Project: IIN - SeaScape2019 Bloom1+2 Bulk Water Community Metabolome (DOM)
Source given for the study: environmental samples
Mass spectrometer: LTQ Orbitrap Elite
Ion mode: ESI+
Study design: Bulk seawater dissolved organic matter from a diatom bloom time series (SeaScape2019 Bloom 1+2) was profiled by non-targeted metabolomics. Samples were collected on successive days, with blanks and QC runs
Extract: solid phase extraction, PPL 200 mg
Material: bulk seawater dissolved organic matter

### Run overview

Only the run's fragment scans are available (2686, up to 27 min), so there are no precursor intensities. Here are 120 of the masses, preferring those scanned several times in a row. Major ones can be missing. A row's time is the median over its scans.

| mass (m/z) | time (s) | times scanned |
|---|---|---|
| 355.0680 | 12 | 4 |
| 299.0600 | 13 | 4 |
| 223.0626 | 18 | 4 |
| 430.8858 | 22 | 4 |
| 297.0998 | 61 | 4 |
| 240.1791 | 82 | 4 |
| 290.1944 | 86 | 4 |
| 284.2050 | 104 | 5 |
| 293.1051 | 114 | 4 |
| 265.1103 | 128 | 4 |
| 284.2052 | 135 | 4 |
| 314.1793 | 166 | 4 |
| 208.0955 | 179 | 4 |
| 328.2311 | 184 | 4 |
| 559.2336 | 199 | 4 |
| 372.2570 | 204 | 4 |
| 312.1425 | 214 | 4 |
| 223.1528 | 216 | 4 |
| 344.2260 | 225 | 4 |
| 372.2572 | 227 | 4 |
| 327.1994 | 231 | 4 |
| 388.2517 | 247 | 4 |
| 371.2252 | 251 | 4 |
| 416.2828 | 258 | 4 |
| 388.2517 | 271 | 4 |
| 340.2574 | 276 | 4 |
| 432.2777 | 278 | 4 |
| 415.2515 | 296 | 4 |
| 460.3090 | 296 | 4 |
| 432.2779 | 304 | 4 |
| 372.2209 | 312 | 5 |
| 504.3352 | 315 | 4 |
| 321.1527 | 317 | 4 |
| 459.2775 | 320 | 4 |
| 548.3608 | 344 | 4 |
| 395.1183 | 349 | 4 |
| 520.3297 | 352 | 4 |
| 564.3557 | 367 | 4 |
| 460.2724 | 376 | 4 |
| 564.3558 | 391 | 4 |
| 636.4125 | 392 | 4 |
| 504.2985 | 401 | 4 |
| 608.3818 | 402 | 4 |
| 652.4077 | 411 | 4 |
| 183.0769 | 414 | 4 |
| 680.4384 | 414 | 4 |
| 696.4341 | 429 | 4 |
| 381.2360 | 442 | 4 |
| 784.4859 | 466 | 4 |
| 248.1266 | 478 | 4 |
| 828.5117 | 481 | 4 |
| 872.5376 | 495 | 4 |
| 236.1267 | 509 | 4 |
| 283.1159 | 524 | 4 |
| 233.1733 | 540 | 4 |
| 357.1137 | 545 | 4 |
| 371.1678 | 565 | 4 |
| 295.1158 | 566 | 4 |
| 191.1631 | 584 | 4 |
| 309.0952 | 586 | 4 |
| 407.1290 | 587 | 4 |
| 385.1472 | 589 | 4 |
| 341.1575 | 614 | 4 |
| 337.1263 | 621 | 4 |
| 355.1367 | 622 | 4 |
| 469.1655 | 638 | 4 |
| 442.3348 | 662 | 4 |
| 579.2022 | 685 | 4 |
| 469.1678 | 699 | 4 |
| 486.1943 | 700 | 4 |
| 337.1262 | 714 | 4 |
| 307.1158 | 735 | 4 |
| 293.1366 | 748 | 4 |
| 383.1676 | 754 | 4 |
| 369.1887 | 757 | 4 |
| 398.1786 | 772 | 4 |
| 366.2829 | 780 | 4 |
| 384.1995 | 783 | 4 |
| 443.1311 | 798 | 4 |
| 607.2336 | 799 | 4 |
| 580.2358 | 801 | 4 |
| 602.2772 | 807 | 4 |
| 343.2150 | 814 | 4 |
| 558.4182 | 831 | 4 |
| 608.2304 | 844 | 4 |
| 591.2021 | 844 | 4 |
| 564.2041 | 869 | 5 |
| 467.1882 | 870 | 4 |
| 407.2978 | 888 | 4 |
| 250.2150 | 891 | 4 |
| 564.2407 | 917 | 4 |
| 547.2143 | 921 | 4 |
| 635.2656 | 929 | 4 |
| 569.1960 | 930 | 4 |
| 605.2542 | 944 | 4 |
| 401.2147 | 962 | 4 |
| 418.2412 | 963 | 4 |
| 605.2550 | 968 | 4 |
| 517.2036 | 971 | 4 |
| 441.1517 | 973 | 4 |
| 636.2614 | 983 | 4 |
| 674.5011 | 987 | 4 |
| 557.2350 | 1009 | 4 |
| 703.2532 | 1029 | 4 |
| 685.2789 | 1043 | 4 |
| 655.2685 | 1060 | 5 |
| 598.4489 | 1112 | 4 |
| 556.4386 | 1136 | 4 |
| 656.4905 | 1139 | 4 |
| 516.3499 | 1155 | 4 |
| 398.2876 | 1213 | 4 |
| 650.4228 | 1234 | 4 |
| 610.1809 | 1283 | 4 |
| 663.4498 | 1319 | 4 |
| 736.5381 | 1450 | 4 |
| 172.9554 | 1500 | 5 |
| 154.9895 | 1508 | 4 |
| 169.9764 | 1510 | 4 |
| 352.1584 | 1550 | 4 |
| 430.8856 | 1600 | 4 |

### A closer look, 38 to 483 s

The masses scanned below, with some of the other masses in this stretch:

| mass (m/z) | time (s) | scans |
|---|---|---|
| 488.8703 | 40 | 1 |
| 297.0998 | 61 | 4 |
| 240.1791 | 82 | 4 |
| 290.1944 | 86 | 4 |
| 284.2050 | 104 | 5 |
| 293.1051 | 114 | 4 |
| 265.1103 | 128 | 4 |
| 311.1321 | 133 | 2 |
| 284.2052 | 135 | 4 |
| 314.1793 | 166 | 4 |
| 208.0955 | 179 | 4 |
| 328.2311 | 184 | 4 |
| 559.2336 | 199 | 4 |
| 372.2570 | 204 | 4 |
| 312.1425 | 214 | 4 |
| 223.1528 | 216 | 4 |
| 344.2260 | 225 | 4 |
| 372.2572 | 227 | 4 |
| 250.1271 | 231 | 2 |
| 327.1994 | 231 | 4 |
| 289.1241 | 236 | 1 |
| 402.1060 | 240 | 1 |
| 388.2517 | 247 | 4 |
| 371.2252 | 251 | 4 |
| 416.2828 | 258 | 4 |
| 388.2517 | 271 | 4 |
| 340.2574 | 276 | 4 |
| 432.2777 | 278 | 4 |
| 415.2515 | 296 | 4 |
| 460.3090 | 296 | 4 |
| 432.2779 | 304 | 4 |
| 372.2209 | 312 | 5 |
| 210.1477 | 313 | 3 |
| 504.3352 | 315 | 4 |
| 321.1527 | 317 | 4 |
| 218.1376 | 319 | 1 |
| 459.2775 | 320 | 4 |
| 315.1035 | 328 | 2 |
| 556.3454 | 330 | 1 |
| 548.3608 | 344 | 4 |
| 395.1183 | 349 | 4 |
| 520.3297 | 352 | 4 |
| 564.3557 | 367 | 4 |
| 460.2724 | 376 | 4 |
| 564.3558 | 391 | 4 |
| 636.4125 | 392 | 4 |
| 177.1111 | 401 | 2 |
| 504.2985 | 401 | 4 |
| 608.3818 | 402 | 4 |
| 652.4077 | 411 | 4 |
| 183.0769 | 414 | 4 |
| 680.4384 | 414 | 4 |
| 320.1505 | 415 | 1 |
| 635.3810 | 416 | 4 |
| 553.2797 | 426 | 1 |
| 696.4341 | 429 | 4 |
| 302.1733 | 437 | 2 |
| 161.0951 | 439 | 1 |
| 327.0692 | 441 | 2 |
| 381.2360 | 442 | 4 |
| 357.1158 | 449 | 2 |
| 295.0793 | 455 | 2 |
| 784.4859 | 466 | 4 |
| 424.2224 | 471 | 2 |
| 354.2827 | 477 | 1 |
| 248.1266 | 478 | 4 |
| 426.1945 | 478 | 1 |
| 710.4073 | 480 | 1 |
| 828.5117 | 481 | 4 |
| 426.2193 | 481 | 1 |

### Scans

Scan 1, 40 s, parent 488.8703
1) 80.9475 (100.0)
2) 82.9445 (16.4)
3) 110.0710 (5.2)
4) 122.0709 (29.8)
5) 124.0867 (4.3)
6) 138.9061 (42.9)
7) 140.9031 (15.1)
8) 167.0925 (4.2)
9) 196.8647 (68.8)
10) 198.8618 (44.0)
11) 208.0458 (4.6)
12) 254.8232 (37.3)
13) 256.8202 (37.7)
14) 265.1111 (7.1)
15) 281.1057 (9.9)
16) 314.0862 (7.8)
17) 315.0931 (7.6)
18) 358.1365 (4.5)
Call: Reads as inorganic or metal-containing ion. Estimated probability 0.80.

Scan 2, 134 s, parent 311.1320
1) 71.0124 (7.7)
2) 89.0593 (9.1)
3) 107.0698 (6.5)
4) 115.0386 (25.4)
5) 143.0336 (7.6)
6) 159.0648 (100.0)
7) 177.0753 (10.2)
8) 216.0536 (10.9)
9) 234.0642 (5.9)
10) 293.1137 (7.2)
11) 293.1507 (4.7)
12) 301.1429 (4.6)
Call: Ion formula probably C12H23O9+. Estimated probability 0.51.
Fragment ions:
  71.0124 C3H3O2+
  89.0593 C4H9O2+
  107.0698 C4H11O3+
  115.0386 C5H7O3+
  143.0336 C6H7O4+
  159.0648 C7H11O4+
  177.0753 C7H13O5+

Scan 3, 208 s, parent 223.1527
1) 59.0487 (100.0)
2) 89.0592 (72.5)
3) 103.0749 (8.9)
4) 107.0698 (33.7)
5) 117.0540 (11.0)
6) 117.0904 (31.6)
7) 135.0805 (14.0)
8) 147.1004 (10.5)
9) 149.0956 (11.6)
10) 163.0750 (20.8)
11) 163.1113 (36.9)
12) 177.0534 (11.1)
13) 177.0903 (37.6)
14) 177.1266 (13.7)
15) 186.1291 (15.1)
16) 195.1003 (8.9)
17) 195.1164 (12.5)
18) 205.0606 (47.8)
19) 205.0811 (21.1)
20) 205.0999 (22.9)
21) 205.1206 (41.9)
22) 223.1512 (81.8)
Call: Fragments with one fitting formula: 117.0904 C6H13O2+, 107.0698 C4H11O3+, 103.0749 C5H11O2+, 89.0592 C4H9O2+, 59.0487 C3H7O+. Commonly read as 89.0592 (polyethylene glycol unit), though other structures fit.

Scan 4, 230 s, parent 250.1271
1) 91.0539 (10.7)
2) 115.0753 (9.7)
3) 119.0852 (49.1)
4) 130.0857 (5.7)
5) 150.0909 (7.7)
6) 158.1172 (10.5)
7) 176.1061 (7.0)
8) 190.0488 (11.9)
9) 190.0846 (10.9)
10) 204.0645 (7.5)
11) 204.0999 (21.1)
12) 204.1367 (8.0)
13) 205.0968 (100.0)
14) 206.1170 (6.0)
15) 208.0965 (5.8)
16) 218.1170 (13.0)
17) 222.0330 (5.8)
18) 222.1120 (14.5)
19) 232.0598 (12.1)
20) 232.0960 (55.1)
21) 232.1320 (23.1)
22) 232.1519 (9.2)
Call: Ion formula probably C10H20NO6+. Another ion of the same compound would help confirm this.

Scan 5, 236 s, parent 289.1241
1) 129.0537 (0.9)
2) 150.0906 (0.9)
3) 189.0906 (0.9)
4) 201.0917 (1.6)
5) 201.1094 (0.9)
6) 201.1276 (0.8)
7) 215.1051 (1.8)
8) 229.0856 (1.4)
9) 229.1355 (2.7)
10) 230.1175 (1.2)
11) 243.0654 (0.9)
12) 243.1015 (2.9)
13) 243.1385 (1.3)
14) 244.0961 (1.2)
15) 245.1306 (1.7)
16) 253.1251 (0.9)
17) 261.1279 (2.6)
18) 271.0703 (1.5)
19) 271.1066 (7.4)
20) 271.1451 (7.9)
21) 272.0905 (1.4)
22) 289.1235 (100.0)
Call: Ion formula C11H22NaO7+; adduct and structure open. Another ion of the same compound would help confirm this.

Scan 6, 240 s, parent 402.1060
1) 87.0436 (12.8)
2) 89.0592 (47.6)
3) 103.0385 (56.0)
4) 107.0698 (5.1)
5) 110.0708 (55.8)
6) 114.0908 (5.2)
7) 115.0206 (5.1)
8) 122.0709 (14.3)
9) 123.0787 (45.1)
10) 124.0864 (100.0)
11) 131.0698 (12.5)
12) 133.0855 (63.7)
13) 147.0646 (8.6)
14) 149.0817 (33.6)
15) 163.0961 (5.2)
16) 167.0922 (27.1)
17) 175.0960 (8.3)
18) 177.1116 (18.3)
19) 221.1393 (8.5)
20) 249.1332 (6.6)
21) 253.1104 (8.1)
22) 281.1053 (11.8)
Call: Fragments with one fitting formula: 167.0922 C7H11N4O+, 163.0961 C7H15O4+, 149.0817 C7H9N4+, 147.0646 C6H11O4+, 133.0855 C6H13O3+, 131.0698 C6H11O3+, 124.0864 C6H10N3+, 122.0709 C6H8N3+, 114.0908 C6H12NO+, 110.0708 C5H8N3+, 107.0698 C4H11O3+, 103.0385 C4H7O3+, 89.0592 C4H9O2+, 87.0436 C4H7O2+. Commonly read as 133.0855 (polyethylene glycol unit), 110.0708 (histidine immonium), 89.0592 (polyethylene glycol unit), though other structures fit.

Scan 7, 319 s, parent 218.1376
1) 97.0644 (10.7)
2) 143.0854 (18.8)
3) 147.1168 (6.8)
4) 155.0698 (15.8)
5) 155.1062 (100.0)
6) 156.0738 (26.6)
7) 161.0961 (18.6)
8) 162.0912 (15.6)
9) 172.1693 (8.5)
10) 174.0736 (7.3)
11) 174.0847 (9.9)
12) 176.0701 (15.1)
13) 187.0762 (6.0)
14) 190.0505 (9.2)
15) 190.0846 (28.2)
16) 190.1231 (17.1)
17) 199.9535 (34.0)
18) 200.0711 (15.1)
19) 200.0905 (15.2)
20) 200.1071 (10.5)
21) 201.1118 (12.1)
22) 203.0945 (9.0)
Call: Ion formula probably C10H20NO4+.

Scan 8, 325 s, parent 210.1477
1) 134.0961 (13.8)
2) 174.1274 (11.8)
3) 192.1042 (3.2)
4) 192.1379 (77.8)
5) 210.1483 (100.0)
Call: Likely 1-[N-(2-hydroxypropyl)anilino]propan-2-ol, CC(O)CN(CC(C)O)c1ccccc1 (C12H19NO2, [M+H]+). Estimated probability 0.70. Class: Organonitrogen compounds.
Chance of each structure for C12H19NO2 [M+H]+:
  0.70 1-[N-(2-hydroxypropyl)anilino]propan-2-ol, CC(O)CN(CC(C)O)c1ccccc1
  0.04 1-[2-(2-hydroxypropylamino)phenyl]propan-2-ol, CC(O)CNc1ccccc1CC(C)O
  0.26 something else
Fragment ions:
  134.0961 C9H12N+
  174.1274 C12H16N+
  192.1379 C12H18NO+
  210.1483 precursor

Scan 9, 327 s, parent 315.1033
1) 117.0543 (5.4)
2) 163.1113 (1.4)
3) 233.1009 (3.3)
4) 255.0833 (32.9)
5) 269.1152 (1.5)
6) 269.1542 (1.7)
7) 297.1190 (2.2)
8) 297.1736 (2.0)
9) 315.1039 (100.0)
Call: Ion C12H20NaO8+, likely [M+Na]+ of C12H20O8; structure open. Estimated probability 0.96. Class: Glycerolipids.
Chance of each structure for C12H20O8 [M+Na]+:
  0.33 [3-(2,3-diacetyloxypropoxy)-2-hydroxypropyl] acetate, CC(=O)OCC(O)COCC(COC(C)=O)OC(C)=O
  0.16 CC(=O)OCC(COCC(CO)OC(C)=O)OC(C)=O
  0.09 [2-(2,3-diacetyloxypropoxy)-3-hydroxypropyl] acetate, CC(=O)OCC(CO)OCC(COC(C)=O)OC(C)=O
  0.03 [3-acetyloxy-2-(2-acetyloxy-1-methoxyethoxy)propyl] acetate, COC(COC(C)=O)OC(COC(C)=O)COC(C)=O
  0.39 something else
Fragment ions:
  117.0543 C5H9O3+
  163.1113 C11H15O+
  233.1009 C10H17O6+
  255.0833 C10H16NaO6+
  315.1039 precursor

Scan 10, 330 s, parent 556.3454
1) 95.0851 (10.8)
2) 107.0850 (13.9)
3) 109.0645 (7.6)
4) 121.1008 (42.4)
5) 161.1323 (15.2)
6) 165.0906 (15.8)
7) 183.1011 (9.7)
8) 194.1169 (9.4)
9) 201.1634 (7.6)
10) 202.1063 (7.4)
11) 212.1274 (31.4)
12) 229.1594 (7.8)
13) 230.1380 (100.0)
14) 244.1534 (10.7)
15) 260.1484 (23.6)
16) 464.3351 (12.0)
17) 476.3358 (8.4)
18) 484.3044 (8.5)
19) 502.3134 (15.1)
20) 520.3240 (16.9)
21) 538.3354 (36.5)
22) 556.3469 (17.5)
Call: Ion formula C29H50NO9+; adduct and structure open. Estimated probability 0.99.
Fragment ions:
  95.0851 C7H11+
  107.0850 C8H11+
  109.0645 C7H9O+
  121.1008 C9H13+
  161.1323 C12H17+
  165.0906 C10H13O2+
  183.1011 C10H15O3+
  194.1169 C11H16NO2+
  201.1634 C15H21+
  202.1063 C9H16NO4+
  212.1274 C11H18NO3+
  230.1380 C11H20NO4+
  244.1534 C12H22NO4+
  260.1484 C12H22NO5+
  464.3351 C27H46NO5+
  476.3358 C28H46NO5+
  484.3044 C29H42NO5+
  502.3134 C29H44NO6+
  520.3240 C29H46NO7+
  538.3354 C29H48NO8+
  556.3469 precursor

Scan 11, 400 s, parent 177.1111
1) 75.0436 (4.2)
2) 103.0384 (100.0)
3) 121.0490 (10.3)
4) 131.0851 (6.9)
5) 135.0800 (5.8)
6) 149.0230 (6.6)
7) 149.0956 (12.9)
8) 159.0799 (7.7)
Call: Ion C8H17O4+, likely [M+H]+ of C8H16O4; structure open. Estimated probability 0.99.
Chance of each structure for C8H16O4 [M+H]+:
  0.19 (2-butoxyethoxy)acetic acid, CCCCOCCOCC(=O)O
  0.03 2-butoxyethyl 2-hydroxyacetate, CCCCOCCOC(=O)CO
  0.78 something else
Fragment ions:
  75.0436 C3H7O2+
  103.0384 C4H7O3+
  121.0490 C4H9O4+

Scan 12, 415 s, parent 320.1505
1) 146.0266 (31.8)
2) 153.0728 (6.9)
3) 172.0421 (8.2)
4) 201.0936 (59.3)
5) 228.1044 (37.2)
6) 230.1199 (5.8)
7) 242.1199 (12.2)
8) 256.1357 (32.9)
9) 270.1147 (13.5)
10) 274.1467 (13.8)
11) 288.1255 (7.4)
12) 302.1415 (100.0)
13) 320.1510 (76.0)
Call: Ion C14H26NO5S+, likely [M+H]+ of C14H25NO5S; structure open. Estimated probability 0.94. Class: Carboxylic acids and derivatives.
Fragment ions:
  146.0266 C5H8NO2S+
  153.0728 C9H13S+
  172.0421 C7H10NO2S+
  201.0936 C10H17O2S+
  228.1044 C11H18NO2S+
  230.1199 C11H20NO2S+
  242.1199 C12H20NO2S+
  256.1357 C13H22NO2S+
  270.1147 C13H20NO3S+
  274.1467 C13H24NO3S+
  288.1255 C13H22NO4S+
  302.1415 C14H24NO4S+
  320.1510 precursor

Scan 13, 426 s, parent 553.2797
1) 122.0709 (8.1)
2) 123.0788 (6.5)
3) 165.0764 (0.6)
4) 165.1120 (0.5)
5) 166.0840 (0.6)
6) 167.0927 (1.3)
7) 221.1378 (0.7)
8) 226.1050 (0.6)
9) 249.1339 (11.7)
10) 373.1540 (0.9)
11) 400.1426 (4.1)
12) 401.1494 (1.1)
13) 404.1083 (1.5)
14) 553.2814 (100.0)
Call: Ion formula C23H46NaO13+; adduct and structure open. Another ion of the same compound would help confirm this.

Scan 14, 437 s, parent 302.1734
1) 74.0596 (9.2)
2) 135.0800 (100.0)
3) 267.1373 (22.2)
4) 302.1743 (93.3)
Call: Ion formula C18H24NO3+; adduct and structure open. Estimated probability 1.00. Class: Benzene and substituted derivatives.
Fragment ions:
  74.0596 C3H8NO+
  135.0800 C9H11O+
  267.1373 C18H19O2+
  302.1743 precursor

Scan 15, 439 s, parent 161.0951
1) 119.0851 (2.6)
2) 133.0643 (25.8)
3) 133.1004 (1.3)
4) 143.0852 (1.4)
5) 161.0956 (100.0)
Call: Ion formula C11H13O+; adduct and structure open. Estimated probability 1.00.
Fragment ions:
  119.0851 C9H11+
  133.0643 C9H9O+
  133.1004 C10H13+
  143.0852 C11H11+
  161.0956 precursor

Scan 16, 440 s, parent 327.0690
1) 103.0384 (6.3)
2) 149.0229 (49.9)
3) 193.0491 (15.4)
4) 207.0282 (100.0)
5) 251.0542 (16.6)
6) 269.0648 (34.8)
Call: Ion formula C14H15O9+; adduct and structure open. Estimated probability 0.93.
Fragment ions:
  103.0384 C4H7O3+
  149.0229 C8H5O3+
  193.0491 C10H9O4+
  207.0282 C10H7O5+
  251.0542 C12H11O6+
  269.0648 C12H13O7+

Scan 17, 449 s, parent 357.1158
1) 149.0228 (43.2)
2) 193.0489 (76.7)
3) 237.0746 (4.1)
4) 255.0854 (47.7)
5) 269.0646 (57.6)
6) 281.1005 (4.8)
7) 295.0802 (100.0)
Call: Ion C16H21O9+, likely [M+H]+ of C16H20O9; structure open. Estimated probability 0.98. Class: Benzene and substituted derivatives.
Fragment ions:
  149.0228 C8H5O3+
  193.0489 C10H9O4+
  237.0746 C12H13O5+
  255.0854 C12H15O6+
  269.0646 C12H13O7+
  281.1005 C14H17O6+
  295.0802 C14H15O7+

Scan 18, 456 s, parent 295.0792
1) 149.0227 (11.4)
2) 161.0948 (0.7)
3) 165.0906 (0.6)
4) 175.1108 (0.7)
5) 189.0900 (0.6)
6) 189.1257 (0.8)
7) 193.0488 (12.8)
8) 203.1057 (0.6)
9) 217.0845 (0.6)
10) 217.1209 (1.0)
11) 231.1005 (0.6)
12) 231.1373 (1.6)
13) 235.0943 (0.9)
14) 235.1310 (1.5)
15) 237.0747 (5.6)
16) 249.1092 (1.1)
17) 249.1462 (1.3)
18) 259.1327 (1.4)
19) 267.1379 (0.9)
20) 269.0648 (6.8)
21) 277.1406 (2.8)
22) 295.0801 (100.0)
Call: Neutral losses: C6H10O4 to 149.0227. Tentative formulas, best first: C14H15O7+ 0.74. If C14H15O7+: peaks explained: 269.0648 C12H13O7+, 237.0747 C12H13O5+, 217.0845 C13H13O3+, 193.0488 C10H9O4+, 189.0900 C12H13O2+, 165.0906 C10H13O2+, 161.0948 C11H13O+, 149.0227 C8H5O3+.

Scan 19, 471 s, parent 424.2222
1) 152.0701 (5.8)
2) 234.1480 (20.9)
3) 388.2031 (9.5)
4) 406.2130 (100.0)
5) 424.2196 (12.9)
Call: Ion C23H35ClNO4+, likely [M+H]+ of C23H34ClNO4; structure open. Estimated probability 0.89.
Fragment ions:
  152.0701 C8H10NO2+
  234.1480 C14H20NO2+
  388.2031 C23H31ClNO2+
  406.2130 C23H33ClNO3+
  424.2196 precursor

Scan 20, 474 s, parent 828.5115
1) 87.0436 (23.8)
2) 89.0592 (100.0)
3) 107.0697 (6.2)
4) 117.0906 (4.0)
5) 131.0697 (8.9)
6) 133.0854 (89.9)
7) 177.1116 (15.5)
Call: Likely OCCOCCOCCOCCOCCOCCOCCOCCOCCOCCOCCOCCOCCOCCOCCOCCOCCOCCO (C36H74O19, [M+NH4]+). Estimated probability 0.70. Class: Organooxygen compounds.
Chance of each structure for C36H74O19 [M+NH4]+:
  0.70 OCCOCCOCCOCCOCCOCCOCCOCCOCCOCCOCCOCCOCCOCCOCCOCCOCCOCCO
  0.30 something else
Fragment ions:
  87.0436 C4H7O2+
  89.0592 C4H9O2+ from *CCOCCO
  107.0697 C4H11O3+ from *OCCOCCO
  117.0906 C6H13O2+
  131.0697 C6H11O3+
  133.0854 C6H13O3+ from *CCOCCOCCO
  177.1116 C8H17O4+ from *CCOCCOCCOCCO

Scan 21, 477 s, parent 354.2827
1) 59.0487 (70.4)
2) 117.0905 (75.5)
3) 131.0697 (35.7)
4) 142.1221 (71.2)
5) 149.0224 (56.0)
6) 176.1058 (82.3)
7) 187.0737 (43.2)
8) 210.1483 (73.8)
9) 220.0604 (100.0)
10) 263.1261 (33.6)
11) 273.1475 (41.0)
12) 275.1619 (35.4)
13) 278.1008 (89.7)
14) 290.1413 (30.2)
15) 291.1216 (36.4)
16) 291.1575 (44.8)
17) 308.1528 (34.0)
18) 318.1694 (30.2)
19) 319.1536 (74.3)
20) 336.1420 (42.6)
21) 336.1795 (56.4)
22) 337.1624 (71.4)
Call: Ion formula probably C17H40NO6+. The call may need more than this one scan.

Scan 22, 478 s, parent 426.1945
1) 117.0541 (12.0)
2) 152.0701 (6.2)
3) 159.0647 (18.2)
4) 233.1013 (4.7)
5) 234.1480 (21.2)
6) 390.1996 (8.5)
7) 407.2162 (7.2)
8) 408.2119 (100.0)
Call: Ion formula C17H32NO11+; adduct and structure open. This scan alone may not settle the call. Much of the strong signal is not assigned to this ion.

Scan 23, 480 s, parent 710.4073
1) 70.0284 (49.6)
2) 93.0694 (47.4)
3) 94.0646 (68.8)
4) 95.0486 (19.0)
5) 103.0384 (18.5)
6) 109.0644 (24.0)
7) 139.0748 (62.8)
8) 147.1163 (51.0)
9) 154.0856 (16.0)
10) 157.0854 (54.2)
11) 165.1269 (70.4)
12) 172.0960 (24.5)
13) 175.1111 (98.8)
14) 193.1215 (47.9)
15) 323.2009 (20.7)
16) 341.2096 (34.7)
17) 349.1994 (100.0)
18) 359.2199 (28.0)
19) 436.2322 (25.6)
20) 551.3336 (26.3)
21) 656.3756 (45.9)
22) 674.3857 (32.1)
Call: Ion formula probably C37H60NO12+. Estimated probability 0.82.
Fragment ions:
  70.0284 C3H4NO+
  93.0694 C7H9+
  94.0646 C6H8N+
  95.0486 C6H7O+
  103.0384 C4H7O3+
  109.0644 C7H9O+
  139.0748 C8H11O2+
  147.1163 C11H15+
  154.0856 C8H12NO2+
  157.0854 C8H13O3+
  165.1269 C11H17O+
  172.0960 C8H14NO3+
  175.1111 C12H15O+
  193.1215 C12H17O2+
  341.2096 C22H29O3+
  349.1994 C20H29O5+
  359.2199 C22H31O4+
  436.2322 C23H34NO7+
  551.3336 C34H47O6+
  656.3756 C37H54NO9+
  674.3857 C37H56NO10+

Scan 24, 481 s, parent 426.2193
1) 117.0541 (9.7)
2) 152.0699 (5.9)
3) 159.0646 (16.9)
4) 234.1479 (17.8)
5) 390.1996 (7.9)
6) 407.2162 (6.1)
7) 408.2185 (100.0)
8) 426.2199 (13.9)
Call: Fragments with one fitting formula: 159.0646 C7H11O4+, 152.0699 C8H10NO2+, 117.0541 C5H9O3+.

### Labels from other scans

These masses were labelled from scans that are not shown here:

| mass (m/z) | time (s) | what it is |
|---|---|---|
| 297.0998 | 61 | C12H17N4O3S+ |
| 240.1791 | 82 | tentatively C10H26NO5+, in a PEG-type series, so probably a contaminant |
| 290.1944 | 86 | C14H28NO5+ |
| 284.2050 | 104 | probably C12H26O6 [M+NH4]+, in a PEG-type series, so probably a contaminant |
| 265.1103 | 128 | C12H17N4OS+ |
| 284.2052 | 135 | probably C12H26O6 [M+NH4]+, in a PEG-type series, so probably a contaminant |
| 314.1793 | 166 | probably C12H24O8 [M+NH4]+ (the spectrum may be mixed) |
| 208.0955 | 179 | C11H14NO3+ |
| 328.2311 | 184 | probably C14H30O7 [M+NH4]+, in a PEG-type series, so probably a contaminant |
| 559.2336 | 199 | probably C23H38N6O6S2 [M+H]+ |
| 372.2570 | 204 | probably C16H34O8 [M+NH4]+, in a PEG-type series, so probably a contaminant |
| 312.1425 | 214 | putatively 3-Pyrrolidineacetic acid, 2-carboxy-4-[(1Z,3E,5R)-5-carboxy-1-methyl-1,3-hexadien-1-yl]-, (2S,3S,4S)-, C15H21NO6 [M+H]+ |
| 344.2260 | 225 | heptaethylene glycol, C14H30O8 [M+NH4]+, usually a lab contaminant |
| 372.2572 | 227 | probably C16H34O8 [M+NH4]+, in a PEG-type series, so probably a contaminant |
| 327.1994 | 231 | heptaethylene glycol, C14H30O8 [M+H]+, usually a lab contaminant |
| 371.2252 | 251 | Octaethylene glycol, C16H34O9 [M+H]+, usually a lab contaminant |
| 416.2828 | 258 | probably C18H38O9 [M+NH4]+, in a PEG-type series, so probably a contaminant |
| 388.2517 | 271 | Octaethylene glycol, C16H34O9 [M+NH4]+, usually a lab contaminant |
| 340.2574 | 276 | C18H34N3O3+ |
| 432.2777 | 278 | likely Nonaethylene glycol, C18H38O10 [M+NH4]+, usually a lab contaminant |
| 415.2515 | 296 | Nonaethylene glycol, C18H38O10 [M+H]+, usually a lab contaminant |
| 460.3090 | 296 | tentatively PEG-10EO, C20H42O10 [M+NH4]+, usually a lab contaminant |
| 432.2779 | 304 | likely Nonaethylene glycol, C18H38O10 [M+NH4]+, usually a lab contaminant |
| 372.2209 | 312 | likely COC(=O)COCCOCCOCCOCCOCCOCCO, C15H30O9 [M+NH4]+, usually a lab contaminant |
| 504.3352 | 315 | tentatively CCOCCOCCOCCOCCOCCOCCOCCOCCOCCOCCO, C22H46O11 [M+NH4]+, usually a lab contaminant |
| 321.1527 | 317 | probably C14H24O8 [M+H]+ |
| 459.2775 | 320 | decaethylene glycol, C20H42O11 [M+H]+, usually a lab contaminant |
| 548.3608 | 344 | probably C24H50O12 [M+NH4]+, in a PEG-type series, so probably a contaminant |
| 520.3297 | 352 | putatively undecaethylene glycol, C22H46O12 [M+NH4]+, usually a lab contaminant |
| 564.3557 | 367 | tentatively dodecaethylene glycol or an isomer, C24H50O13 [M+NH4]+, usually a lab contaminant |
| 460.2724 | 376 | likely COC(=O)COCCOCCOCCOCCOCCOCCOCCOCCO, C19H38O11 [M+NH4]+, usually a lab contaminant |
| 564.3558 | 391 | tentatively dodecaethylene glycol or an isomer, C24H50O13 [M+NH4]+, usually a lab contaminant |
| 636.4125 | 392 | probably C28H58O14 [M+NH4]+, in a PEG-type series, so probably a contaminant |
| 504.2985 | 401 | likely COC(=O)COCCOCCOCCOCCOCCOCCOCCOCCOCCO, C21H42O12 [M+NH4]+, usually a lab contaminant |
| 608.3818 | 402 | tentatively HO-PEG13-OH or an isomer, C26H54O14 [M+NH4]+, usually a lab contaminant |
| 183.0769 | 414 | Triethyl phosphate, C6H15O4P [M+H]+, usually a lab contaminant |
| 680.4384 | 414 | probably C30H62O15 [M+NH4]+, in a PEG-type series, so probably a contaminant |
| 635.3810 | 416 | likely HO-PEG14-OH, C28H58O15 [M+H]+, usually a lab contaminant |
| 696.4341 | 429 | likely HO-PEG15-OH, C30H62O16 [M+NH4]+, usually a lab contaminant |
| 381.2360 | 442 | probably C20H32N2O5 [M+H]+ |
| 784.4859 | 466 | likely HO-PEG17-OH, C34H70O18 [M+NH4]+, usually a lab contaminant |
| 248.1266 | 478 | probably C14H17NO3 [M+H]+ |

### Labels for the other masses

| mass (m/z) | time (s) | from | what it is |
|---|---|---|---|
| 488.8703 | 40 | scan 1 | probably an inorganic or metal-containing ion |
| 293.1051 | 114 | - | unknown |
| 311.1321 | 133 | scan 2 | tentatively C12H23O9+ |
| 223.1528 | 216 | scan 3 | unknown |
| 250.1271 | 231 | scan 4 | tentatively C10H20NO6+ |
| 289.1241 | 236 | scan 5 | probably C11H22NaO7+ |
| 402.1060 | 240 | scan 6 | unknown |
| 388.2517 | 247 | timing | probably [M+NH4]+ of the molecule that gives 371.2252 (Octaethylene glycol), usually a lab contaminant |
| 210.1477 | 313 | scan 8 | likely 1-[N-(2-hydroxypropyl)anilino]propan-2-ol, C12H19NO2 [M+H]+, usually a lab contaminant |
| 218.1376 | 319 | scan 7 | tentatively C10H20NO4+ |
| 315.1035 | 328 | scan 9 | probably C12H20O8 [M+Na]+ |
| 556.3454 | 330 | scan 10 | C29H50NO9+ |
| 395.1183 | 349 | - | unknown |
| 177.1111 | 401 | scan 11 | probably C8H16O4 [M+H]+ |
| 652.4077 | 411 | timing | probably [M+NH4]+ of the molecule that gives 635.3810 (likely HO-PEG14-OH), usually a lab contaminant |
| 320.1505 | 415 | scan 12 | probably C14H25NO5S [M+H]+ |
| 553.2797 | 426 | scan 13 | probably C23H46NaO13+ |
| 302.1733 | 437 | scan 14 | C18H24NO3+ |
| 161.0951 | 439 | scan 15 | C11H13O+ |
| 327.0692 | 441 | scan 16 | C14H15O9+ |
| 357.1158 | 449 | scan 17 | probably C16H20O9 [M+H]+ |
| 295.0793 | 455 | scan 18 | unknown |
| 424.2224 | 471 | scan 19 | probably C23H34ClNO4 [M+H]+ |
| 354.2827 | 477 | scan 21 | tentatively C17H40NO6+ |
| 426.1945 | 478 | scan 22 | probably C17H32NO11+ (the spectrum may be mixed) |
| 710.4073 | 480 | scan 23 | tentatively C37H60NO12+ |
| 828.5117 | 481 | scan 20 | likely OCCOCCOCCOCCOCCOCCOCCOCCOCCOCCOCCOCCOCCOCCOCCOCCOCCOCCO, C36H74O19 [M+NH4]+, usually a lab contaminant |
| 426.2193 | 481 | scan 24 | unknown |

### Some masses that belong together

- At 251 s, 2 masses probably come from one molecule, Octaethylene glycol (C16H34O9), usually a lab contaminant: 371.2252 [M+H]+ and 388.2517 [M+NH4]+.
- At 416 s, 2 masses probably come from one molecule, likely HO-PEG14-OH (C28H58O15), usually a lab contaminant: 635.3810 [M+H]+ and 652.4077 [M+NH4]+.